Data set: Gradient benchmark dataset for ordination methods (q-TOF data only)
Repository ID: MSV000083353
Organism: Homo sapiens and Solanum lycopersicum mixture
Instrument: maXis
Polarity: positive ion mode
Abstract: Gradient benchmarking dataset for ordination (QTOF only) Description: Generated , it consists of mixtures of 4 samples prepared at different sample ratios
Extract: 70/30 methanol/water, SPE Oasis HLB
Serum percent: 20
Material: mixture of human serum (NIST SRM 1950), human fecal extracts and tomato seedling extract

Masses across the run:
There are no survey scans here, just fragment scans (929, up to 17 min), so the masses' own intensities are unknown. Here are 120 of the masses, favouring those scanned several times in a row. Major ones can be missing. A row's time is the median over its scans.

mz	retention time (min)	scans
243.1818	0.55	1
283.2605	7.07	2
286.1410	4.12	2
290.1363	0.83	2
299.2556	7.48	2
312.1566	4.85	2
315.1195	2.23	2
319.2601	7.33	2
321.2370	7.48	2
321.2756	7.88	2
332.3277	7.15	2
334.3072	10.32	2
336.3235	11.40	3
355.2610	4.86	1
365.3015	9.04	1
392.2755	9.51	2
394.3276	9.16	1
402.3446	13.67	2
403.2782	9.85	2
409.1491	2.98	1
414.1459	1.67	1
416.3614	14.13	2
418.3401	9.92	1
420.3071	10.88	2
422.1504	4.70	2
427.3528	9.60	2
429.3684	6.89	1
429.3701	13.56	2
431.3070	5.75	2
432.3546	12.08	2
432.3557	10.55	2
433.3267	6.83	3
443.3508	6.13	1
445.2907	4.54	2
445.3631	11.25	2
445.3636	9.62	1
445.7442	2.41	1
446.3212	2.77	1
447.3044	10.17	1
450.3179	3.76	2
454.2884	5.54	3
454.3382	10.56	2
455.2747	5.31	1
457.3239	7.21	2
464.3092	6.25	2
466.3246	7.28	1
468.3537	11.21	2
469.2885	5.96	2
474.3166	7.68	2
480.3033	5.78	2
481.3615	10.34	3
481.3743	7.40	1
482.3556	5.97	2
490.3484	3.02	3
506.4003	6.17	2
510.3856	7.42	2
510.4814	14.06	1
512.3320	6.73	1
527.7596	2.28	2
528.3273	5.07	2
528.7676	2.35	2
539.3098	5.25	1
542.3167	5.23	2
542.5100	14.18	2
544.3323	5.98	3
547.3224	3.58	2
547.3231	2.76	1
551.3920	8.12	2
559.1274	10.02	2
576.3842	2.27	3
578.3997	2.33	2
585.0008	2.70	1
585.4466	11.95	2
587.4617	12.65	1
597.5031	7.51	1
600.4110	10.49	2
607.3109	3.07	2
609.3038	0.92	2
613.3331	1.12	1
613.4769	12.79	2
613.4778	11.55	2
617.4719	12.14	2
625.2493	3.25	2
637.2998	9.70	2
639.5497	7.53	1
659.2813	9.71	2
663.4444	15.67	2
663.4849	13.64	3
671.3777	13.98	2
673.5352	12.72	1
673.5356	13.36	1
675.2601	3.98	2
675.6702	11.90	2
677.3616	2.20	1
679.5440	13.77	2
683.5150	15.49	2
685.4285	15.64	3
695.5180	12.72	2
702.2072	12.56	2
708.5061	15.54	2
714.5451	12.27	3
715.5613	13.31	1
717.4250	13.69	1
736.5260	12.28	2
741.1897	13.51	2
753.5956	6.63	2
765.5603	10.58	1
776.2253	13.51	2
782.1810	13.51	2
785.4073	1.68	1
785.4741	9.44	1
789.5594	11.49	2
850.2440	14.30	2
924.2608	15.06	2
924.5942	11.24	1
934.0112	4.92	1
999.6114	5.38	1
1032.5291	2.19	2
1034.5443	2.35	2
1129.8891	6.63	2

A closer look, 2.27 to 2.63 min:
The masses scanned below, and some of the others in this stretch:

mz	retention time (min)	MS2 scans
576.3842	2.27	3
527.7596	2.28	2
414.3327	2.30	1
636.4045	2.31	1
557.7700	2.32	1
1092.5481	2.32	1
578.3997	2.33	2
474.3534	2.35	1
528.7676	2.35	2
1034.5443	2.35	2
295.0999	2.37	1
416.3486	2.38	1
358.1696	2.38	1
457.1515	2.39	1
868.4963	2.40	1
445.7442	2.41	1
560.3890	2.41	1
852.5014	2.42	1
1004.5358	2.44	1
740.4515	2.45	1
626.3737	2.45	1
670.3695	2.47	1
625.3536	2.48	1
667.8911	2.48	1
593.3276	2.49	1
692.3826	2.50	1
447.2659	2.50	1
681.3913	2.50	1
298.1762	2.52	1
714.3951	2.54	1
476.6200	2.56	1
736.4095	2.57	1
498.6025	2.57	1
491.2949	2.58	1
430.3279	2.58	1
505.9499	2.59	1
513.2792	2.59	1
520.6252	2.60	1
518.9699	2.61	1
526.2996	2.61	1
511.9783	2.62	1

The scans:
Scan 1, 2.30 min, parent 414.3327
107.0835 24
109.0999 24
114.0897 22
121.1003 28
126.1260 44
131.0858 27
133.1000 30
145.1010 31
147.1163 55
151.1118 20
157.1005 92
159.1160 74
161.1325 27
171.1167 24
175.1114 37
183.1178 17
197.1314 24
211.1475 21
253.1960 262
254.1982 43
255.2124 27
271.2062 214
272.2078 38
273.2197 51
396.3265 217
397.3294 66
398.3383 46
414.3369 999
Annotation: Composition C27H44NO2+; not identified further. May be an in-source fragment.

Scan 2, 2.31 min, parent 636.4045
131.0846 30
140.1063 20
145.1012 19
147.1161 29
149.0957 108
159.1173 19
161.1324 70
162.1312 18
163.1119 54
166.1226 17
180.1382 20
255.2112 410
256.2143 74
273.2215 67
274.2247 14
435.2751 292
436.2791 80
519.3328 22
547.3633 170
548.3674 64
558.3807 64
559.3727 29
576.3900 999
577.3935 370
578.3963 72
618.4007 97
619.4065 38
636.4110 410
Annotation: Ion C35H58NO9+, likely [M+H]+ of C35H57NO9; structure open.

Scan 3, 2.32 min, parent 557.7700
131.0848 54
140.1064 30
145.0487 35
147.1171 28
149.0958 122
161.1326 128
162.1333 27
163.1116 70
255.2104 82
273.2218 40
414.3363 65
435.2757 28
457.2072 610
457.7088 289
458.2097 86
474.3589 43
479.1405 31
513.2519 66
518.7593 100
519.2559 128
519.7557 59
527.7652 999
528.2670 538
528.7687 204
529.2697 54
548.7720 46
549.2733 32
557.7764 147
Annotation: Low-mass fragments fit 163.1116 C11H15O+, 149.0958 C10H13O+, 131.0848 C10H11+. No formula scored well. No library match.

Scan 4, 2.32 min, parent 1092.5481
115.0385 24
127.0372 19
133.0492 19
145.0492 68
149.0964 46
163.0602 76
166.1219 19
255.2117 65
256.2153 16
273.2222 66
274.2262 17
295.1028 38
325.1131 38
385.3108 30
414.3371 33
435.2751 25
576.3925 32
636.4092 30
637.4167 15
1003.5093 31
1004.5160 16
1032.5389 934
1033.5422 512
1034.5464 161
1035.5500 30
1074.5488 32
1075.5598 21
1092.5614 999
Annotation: Tentative composition C52H86NO23+.

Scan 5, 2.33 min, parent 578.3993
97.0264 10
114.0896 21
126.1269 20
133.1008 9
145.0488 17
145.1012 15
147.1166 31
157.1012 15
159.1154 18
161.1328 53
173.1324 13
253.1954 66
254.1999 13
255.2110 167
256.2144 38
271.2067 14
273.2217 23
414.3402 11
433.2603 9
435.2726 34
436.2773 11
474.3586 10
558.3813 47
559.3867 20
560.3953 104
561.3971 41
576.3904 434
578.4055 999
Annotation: Composition C33H56NO7+; not identified further.

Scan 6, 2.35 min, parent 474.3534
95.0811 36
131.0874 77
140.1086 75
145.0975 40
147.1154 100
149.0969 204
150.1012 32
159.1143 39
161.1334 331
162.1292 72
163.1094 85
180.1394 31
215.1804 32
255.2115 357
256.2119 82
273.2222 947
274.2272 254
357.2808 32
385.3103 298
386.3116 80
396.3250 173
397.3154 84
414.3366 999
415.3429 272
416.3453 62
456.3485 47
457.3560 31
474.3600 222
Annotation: Composition C29H48NO4+; not identified further. This scan alone may not settle the call.

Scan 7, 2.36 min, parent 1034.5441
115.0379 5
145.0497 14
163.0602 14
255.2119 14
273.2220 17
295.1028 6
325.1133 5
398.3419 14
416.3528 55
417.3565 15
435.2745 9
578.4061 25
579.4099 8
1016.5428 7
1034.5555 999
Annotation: Composition C50H84NO21+; not identified further.

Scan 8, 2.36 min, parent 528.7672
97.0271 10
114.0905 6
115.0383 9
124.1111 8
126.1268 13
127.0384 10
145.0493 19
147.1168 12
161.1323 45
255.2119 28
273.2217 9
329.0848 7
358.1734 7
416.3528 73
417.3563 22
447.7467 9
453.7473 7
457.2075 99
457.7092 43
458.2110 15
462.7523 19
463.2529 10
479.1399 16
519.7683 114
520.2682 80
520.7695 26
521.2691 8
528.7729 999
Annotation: Low-mass fragments fit 161.1323 C12H17+, 147.1168 C11H15+, 145.0493 C6H9O4+, 127.0384 C6H7O3+, 126.1268 C8H16N+, 124.1111 C8H14N+, 115.0383 C5H7O3+. No formula scored well. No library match.

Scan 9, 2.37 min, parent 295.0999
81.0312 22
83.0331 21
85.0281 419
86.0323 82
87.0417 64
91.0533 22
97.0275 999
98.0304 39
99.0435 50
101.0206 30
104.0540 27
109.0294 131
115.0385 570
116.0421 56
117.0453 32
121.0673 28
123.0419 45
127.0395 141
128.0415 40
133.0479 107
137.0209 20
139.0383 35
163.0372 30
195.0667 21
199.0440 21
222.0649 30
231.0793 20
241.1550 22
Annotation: Composition C11H19O9+; not identified further. This scan alone may not settle the call.
Fragment ions:
85.0281 C4H5O2+
97.0275 C5H5O2+ (loss of C6H14O7)
99.0435 C5H7O2+ (loss of C6H12O7)
115.0385 C5H7O3+ (loss of C6H12O6)
127.0395 C6H7O3+ (loss of C5H12O6)

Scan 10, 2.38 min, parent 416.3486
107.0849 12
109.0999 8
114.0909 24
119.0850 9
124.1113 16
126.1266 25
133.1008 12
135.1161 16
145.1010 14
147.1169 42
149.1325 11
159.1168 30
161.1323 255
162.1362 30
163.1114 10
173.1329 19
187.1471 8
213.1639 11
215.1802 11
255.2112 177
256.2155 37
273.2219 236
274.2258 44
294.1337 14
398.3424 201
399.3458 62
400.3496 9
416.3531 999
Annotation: Composition C27H46NO2+; not identified further. This scan alone may not settle the call.

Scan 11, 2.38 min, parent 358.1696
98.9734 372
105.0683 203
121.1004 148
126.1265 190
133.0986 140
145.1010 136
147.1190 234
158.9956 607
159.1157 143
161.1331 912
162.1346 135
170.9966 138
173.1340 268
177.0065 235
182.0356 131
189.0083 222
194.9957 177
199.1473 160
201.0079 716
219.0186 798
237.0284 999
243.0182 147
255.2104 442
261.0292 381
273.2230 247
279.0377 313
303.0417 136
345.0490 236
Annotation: Probably not a sample metabolite as such: calcium adduct ion, CaC10H30N4O7+.

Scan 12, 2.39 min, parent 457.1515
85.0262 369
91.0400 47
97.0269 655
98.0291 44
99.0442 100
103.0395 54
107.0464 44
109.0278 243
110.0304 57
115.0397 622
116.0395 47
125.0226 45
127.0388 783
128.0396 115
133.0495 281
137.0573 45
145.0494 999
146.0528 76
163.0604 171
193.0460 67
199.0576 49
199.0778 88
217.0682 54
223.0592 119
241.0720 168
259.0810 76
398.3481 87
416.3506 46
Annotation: Precursor loses C12H20O10 to 133.0495. Low-mass fragments fit 127.0388 C6H7O3+, 109.0278 C6H5O2+, 99.0442 C5H7O2+. No formula scored well. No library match.

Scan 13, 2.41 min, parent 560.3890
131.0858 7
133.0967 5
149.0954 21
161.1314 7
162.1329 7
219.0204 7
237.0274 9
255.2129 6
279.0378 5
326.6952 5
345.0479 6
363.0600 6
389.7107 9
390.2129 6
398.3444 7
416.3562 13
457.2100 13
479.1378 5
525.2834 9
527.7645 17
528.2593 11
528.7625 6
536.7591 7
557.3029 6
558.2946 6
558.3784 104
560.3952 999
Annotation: Low-mass fragments fit 161.1314 C12H17+, 149.0954 C10H13O+, 133.0967 C5H13N2O2+. No formula scored well. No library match.

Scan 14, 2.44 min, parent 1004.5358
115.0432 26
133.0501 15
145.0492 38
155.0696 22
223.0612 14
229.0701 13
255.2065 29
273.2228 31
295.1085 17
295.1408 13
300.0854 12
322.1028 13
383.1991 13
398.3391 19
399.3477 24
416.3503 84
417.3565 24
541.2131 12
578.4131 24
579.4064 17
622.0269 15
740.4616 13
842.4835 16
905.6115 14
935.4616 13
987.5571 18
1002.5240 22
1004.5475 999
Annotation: Tentative composition C49H82NO20+.
Fragment ions:
145.0492 C6H9O4+
155.0696 C8H11O3+
223.0612 C14H9NO2+•
229.0701 C10H13O6+
295.1408 C15H21NO5+•
300.0854 C16H14NO5+
322.1028 C16H18O7+•
383.1991 C27H27O2+
398.3391 C27H44NO+
399.3477 C27H45NO+•
416.3503 C27H46NO2+
579.4064 C30H59O10+
1004.5475 C49H82NO20+ precursor

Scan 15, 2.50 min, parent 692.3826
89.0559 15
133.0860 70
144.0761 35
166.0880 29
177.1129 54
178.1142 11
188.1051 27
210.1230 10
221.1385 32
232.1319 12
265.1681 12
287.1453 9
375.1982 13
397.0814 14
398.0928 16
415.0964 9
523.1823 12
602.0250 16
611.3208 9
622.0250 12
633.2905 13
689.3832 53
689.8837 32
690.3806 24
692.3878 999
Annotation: Low-mass fragments fit 144.0761 C5H10N3O2+, 133.0860 C6H13O3+. Possible markers: 133.0860 (polyethylene glycol unit). No formula scored well. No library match.

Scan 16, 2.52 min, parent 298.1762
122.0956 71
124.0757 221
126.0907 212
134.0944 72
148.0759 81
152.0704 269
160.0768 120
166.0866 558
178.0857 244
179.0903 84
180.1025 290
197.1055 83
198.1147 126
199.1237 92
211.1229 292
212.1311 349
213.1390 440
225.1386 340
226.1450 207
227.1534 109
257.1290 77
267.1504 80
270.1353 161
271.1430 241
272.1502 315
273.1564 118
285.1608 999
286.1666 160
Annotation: Low-mass fragments fit 152.0704 C8H10NO2+, 126.0907 C7H12NO+, 124.0757 C7H10NO+, 122.0956 C8H12N+. No formula scored well. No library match.

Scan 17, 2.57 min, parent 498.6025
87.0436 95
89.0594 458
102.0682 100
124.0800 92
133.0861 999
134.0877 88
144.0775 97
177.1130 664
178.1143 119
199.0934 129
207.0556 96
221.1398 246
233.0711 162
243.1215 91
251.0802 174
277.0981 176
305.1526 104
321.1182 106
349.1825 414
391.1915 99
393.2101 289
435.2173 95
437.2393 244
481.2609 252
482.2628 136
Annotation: Low-mass fragments fit 89.0594 C4H9O2+, 87.0436 C4H7O2+. Possible markers: 89.0594 (polyethylene glycol unit). No formula scored well. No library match.

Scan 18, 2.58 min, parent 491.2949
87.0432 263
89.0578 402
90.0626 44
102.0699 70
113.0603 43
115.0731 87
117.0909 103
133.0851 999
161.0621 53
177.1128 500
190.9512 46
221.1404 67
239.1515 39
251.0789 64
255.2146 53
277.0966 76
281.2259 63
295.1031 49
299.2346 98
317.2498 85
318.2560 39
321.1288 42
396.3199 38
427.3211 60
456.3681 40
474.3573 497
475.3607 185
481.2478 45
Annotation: Low-mass fragments fit 117.0909 C6H13O2+, 87.0432 C4H7O2+. No formula scored well. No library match.

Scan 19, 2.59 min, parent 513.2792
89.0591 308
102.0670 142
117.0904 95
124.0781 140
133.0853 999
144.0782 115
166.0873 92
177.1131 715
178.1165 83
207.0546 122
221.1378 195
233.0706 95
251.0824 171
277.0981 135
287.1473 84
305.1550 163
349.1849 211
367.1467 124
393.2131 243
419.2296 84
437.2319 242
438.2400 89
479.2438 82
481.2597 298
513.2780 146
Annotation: Low-mass fragments fit 133.0853 C6H13O3+, 117.0904 C6H13O2+, 89.0591 C4H9O2+. Possible markers: 133.0853 (polyethylene glycol unit), 89.0591 (polyethylene glycol unit). No formula scored well. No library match.

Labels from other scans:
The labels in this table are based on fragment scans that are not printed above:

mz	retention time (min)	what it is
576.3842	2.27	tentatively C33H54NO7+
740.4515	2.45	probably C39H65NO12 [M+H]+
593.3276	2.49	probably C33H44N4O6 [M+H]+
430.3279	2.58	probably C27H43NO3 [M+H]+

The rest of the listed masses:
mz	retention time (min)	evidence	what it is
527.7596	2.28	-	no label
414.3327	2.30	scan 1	probably C27H44NO2+
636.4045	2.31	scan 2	probably C35H57NO9 [M+H]+
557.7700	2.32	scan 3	no label
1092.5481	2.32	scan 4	tentatively C52H86NO23+
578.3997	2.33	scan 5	probably C33H56NO7+
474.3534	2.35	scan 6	probably C29H48NO4+
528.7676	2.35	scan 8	no label
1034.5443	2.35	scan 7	probably C50H84NO21+
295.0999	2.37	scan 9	probably C11H19O9+
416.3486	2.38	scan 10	probably C27H46NO2+
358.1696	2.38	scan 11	probably a calcium adduct ion
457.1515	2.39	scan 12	no label
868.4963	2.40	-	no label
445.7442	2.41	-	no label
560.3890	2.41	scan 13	no label
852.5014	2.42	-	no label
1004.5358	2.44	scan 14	tentatively C49H82NO20+
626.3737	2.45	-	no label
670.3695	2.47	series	likely a PEG-type polymer or detergent, in a series 44.026 Da apart in neutral mass
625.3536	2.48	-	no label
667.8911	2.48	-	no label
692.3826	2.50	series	likely a PEG-type polymer or detergent, in a series 44.026 Da apart in neutral mass
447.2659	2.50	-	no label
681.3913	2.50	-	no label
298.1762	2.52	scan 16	no label
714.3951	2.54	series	likely a PEG-type polymer or detergent, in a series 44.026 Da apart in neutral mass
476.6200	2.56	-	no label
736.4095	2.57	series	likely a PEG-type polymer or detergent, in a series 44.026 Da apart in neutral mass
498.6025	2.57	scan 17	no label
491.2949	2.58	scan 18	no label
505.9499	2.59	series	likely a PEG-type polymer or detergent, in a series 44.026 Da apart in neutral mass
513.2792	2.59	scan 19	no label
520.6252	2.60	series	likely a PEG-type polymer or detergent, in a series 44.026 Da apart in neutral mass
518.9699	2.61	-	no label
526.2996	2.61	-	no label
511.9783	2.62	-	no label